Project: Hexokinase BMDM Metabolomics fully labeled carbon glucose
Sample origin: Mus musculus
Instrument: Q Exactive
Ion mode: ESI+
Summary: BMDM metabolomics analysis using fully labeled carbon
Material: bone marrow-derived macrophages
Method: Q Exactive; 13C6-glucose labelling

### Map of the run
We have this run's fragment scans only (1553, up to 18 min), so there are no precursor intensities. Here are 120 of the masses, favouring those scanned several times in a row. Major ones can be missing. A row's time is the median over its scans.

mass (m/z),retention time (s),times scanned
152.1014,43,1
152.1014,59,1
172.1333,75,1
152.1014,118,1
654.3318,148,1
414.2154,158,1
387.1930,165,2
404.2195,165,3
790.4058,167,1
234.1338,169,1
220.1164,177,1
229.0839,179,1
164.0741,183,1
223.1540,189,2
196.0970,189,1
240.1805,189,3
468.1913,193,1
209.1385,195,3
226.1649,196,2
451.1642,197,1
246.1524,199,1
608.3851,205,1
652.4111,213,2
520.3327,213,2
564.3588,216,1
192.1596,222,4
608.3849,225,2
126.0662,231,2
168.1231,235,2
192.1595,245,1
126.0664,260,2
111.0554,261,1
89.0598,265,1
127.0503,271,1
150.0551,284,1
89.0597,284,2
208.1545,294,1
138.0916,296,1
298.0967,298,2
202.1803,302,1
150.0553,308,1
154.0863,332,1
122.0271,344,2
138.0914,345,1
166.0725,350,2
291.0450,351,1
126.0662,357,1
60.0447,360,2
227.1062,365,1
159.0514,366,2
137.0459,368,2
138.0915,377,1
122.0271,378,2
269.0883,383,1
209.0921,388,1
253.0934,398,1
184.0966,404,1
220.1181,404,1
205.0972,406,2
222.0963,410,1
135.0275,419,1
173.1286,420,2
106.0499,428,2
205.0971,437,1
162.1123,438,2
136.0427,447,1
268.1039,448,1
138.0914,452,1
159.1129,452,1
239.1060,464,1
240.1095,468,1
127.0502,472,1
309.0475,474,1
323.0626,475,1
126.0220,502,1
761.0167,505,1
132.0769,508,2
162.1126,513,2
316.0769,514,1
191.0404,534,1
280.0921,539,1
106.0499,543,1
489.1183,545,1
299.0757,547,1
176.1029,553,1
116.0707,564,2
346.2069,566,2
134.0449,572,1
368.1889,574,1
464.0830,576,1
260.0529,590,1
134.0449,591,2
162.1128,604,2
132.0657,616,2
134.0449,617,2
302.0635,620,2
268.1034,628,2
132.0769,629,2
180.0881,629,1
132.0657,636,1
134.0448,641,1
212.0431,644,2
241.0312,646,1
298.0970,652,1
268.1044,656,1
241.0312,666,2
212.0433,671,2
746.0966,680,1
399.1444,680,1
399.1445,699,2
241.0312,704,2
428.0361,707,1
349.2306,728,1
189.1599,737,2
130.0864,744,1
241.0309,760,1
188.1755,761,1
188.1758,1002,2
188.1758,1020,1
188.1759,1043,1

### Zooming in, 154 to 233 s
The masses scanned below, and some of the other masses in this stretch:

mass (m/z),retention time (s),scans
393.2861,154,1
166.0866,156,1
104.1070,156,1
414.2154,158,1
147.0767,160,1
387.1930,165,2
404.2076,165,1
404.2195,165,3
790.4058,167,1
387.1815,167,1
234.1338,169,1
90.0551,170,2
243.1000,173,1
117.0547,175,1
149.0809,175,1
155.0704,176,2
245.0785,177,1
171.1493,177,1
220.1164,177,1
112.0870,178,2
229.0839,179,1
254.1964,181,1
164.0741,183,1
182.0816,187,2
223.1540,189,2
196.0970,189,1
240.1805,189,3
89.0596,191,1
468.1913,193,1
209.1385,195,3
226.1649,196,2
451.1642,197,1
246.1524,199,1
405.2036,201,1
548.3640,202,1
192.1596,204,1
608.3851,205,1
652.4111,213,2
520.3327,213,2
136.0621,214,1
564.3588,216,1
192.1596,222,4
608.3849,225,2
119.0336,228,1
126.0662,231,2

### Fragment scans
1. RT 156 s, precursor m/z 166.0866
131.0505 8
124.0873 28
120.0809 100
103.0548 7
[M+H]+ of C9H11NO2; probably Phenylalanine, NC(Cc1ccccc1)C(=O)O or a near isomer. Class: Carboxylic acids and derivatives.
Chance of each structure for C9H11NO2 [M+H]+: Phenylalanine, NC(Cc1ccccc1)C(=O)O: 47% | other: 53%
Fragment ions: 103.0548: C8H7+ loss of CH5NO2 | 120.0809: C8H10N+ loss of CH2O2

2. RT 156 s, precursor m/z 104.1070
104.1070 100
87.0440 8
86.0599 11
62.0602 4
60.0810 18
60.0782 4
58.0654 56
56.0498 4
[M]+ of C5H14NO, probably Choline, C[N+](C)(C)CCO. Class: Organonitrogen compounds.
Chance of each structure for C5H14NO [M]+: Choline, C[N+](C)(C)CCO: 76% | other: 24%
Fragment ions: 56.0498: C3H6N+ | 58.0654: C3H8N+ dimethyliminium | 60.0810: C3H10N+ protonated trimethylamine | 62.0602: C2H8NO+ loss of C3H6 | 104.1070: C5H14NO+ precursor

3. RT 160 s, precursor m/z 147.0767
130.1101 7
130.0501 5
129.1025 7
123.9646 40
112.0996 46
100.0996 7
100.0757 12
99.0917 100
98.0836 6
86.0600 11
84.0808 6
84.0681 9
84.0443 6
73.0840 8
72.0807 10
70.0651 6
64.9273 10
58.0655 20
Likely formula C5H10N2O3 ([M+H]+, ion C5H11N2O3+).

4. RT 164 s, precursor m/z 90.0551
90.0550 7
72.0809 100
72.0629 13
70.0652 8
Best ion formula, uncertain: C3H8NO2+. Some main peaks are unassigned, so the spectrum may be mixed.

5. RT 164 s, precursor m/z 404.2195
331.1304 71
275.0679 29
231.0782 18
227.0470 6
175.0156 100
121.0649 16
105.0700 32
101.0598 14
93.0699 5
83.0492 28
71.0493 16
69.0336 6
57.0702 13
Best ion formula, uncertain: C21H30N3O5+. Another ion of the same compound would help confirm this.

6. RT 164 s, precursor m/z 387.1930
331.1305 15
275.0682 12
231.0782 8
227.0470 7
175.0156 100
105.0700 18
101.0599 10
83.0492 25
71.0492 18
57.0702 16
Best ion formula, uncertain: C21H27N2O5+.

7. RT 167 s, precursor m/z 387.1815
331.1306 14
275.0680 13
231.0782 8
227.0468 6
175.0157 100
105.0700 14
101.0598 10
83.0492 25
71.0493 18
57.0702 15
Small ions: 105.0700 C8H9+, 101.0598 C5H9O2+, 83.0492 C5H7O+, 71.0493 C4H7O+, 57.0702 C4H9+.

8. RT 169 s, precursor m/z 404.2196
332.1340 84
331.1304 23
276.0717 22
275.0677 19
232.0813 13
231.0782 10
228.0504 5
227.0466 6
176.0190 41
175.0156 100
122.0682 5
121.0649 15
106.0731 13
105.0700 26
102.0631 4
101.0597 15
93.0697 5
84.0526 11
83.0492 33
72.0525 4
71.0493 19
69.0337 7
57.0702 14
Small ions: 121.0649 C8H9O+, 105.0700 C8H9+, 101.0597 C5H9O2+, 93.0697 C7H9+, 83.0492 C5H7O+, 71.0493 C4H7O+, 69.0337 C4H5O+, 57.0702 C4H9+.

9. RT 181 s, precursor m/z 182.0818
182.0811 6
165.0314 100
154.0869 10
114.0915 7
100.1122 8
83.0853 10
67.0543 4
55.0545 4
Best ion formula, uncertain: C9H12NO3+. This scan alone may not settle the call. Some main peaks are unassigned, so the spectrum may be mixed.

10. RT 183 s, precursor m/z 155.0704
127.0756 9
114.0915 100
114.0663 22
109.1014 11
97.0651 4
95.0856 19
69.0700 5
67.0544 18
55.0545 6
Best ion formula, uncertain: C8H11O3+. The call may need more than this one scan. Some main peaks are unassigned, so the spectrum may be mixed.

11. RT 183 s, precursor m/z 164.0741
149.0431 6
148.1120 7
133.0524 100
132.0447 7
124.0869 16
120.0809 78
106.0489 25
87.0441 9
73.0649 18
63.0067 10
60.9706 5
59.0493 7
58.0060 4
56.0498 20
Small ions: 87.0441 C4H7O2+, 73.0649 C4H9O+, 59.0493 C3H7O+, 56.0498 C3H6N+.

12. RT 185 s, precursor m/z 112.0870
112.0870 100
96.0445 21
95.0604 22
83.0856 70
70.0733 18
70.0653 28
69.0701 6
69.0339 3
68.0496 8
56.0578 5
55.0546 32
Likely formula C5H9N3 ([M+H]+, ion C5H10N3+).

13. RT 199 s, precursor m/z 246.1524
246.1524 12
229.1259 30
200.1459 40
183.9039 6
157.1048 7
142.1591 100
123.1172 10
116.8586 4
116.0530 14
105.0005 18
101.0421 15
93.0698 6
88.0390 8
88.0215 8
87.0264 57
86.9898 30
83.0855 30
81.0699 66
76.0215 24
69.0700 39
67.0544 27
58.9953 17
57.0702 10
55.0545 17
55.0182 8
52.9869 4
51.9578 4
[M+H]+ of C12H23NO2S; best candidate, uncertain: 2-octyl-1,3-thiazolidine-4-carboxylic acid, CCCCCCCCC1NC(C(=O)O)CS1. Class: Carboxylic acids and derivatives.
Chance of each structure for C12H23NO2S [M+H]+: 2-octyl-1,3-thiazolidine-4-carboxylic acid, CCCCCCCCC1NC(C(=O)O)CS1: 70% | other: 30%
Fragment ions: 55.0182: C3H3O+ | 55.0545: C4H7+ | 57.0702: C4H9+ | 58.9953: C2H3S+ | 67.0544: C5H7+ | 69.0700: C5H9+ | 76.0215: C2H6NS+ | 81.0699: C6H9+ | 83.0855: C6H11+ | 86.9898: C3H3OS+ | 87.0264: C4H7S+ | 88.0215: C3H6NS+ | 88.0390: C3H6NO2+ | 93.0698: C7H9+ | 101.0421: C5H9S+ | 105.0005: C3H5O2S+ | 116.0530: C5H10NS+ | 123.1172: C9H15+ | 142.1591: C9H20N+ | 157.1048: C9H17S+ loss of C3H7NO2 | 200.1459: C11H22NS+ loss of CH2O2 | 229.1259: C12H21O2S+ loss of NH3 | 246.1524: C12H24NO2S+ precursor

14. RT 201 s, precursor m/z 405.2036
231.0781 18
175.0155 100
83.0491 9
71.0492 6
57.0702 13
Small ions: 83.0491 C5H7O+, 71.0492 C4H7O+, 57.0702 C4H9+. Formula candidates: C19H34O7P+ 0.31; C24H30NaO4+ 0.17.

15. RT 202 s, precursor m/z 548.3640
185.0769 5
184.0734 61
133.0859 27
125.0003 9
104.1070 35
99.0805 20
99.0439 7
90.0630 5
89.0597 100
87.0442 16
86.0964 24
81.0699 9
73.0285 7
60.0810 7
Small ions: 133.0859 C6H13O3+, 104.1070 C5H14NO+, 99.0805 C6H11O+, 99.0439 C5H7O2+, 89.0597 C4H9O2+, 87.0442 C4H7O2+, 86.0964 C5H12N+, 81.0699 C6H9+, 73.0285 C3H5O2+, 60.0810 C3H10N+. Commonly read as 133.0859 (polyethylene glycol unit), 104.1070 (choline), 89.0597 (polyethylene glycol unit), though other structures fit.

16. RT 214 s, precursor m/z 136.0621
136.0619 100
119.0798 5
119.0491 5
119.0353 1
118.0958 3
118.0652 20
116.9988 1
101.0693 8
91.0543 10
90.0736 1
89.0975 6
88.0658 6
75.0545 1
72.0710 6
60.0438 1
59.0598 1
Best ion formula, uncertain: C5H6N5+. The call may need more than this one scan.

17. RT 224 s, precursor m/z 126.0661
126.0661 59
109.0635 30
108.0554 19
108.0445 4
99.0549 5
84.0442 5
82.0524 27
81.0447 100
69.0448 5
[M+H]+ of C5H7N3O; best candidate, uncertain: (NE)-N-[2-(1H-imidazol-5-yl)ethylidene]hydroxylamine, ON=CCc1cnc[nH]1.
Chance of each structure for C5H7N3O [M+H]+: (NE)-N-[2-(1H-imidazol-5-yl)ethylidene]hydroxylamine, ON=CCc1cnc[nH]1: 56% | other: 44%
Fragment ions: 69.0448: C3H5N2+ loss of C2H3NO | 81.0447: C4H5N2+ loss of CH3NO | 84.0442: C4H6NO+ loss of CH2N2 | 99.0549: C4H7N2O+ loss of HCN | 108.0554: C5H6N3+ loss of H2O | 109.0635: C5H7N3+• | 126.0661: C5H8N3O+ precursor

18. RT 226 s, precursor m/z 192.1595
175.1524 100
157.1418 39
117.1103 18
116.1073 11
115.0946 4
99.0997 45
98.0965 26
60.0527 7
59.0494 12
Composition C9H22NO3+; not identified further. Some main peaks are unassigned, so the spectrum may be mixed.

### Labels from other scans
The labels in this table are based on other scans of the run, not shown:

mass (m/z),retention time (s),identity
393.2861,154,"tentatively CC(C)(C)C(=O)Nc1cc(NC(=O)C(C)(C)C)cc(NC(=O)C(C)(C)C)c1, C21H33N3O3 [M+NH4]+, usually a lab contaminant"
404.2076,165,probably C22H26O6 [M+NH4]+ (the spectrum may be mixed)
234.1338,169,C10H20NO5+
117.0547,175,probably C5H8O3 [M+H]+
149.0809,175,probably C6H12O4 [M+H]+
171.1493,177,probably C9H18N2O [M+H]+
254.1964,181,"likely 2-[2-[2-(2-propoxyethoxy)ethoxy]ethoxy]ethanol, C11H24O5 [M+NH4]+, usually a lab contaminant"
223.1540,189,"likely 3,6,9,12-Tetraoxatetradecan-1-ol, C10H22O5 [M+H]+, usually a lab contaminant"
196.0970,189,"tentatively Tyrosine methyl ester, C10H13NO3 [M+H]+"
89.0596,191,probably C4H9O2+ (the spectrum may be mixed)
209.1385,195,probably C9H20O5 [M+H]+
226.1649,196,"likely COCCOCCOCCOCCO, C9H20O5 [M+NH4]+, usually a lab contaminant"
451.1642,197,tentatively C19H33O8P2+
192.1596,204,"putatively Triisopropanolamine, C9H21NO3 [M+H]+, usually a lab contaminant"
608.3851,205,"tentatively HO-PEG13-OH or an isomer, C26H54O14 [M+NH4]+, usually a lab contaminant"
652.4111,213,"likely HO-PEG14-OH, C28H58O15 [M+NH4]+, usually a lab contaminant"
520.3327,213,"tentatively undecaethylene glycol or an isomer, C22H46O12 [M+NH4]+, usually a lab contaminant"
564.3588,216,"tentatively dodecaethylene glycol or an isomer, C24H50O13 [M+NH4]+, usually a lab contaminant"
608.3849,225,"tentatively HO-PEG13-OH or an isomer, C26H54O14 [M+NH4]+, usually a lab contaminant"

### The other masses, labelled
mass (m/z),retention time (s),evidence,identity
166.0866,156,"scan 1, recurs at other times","likely Phenylalanine or an isomer, C9H11NO2 [M+H]+ (perhaps background, or a peak's tail)"
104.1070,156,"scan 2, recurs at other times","likely Choline, C5H14NO [M]+ (perhaps background, or a peak's tail)"
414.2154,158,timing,"probably [M+K]+ of the molecule that gives 393.2861 (C21H33N3O3), usually a lab contaminant"
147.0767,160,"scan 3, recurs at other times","probably C5H10N2O3 [M+H]+ (perhaps background, or a peak's tail)"
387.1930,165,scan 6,tentatively C21H27N2O5+
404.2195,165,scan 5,tentatively C21H30N3O5+
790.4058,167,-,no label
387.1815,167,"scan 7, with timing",probably [M+H]+ of the molecule that gives 404.2076 (C22H26O6)
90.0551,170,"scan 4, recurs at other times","tentatively C3H8NO2+ (the spectrum may be mixed) (perhaps background, or a peak's tail)"
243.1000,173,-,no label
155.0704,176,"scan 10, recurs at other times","tentatively C8H11O3+ (the spectrum may be mixed) (perhaps background, or a peak's tail)"
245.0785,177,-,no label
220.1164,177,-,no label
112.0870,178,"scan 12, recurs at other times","probably C5H9N3 [M+H]+ (perhaps background, or a peak's tail)"
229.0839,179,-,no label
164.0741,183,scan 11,no label
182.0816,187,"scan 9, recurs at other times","tentatively C9H12NO3+ (the spectrum may be mixed) (perhaps background, or a peak's tail)"
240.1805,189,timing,"probably [M+NH4]+ of the molecule that gives 223.1540 (likely 3,6,9,12-Tetraoxatetradecan-1-ol), usually a lab contaminant"
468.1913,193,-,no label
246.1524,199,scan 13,"tentatively 2-octyl-1,3-thiazolidine-4-carboxylic acid, C12H23NO2S [M+H]+"
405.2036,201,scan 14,no label
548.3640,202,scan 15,no label
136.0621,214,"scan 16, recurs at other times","tentatively C5H6N5+ (perhaps background, or a peak's tail)"
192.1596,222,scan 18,probably C9H22NO3+ (the spectrum may be mixed)
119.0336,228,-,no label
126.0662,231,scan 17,"tentatively (NE)-N-[2-(1H-imidazol-5-yl)ethylidene]hydroxylamine, C5H7N3O [M+H]+"

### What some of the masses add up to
- At 154 s, 2 masses probably come from one molecule, tentatively CC(C)(C)C(=O)Nc1cc(NC(=O)C(C)(C)C)cc(NC(=O)C(C)(C)C)c1 (C21H33N3O3), usually a lab contaminant: 393.2861 [M+NH4]+ and 414.2154 [M+K]+.
- At 165 s, 2 masses probably come from one molecule, C22H26O6: 404.2076 [M+NH4]+ and 387.1815 [M+H]+.
- At 189 s, 2 masses probably come from one molecule, likely 3,6,9,12-Tetraoxatetradecan-1-ol (C10H22O5), usually a lab contaminant: 223.1540 [M+H]+ and 240.1805 [M+NH4]+.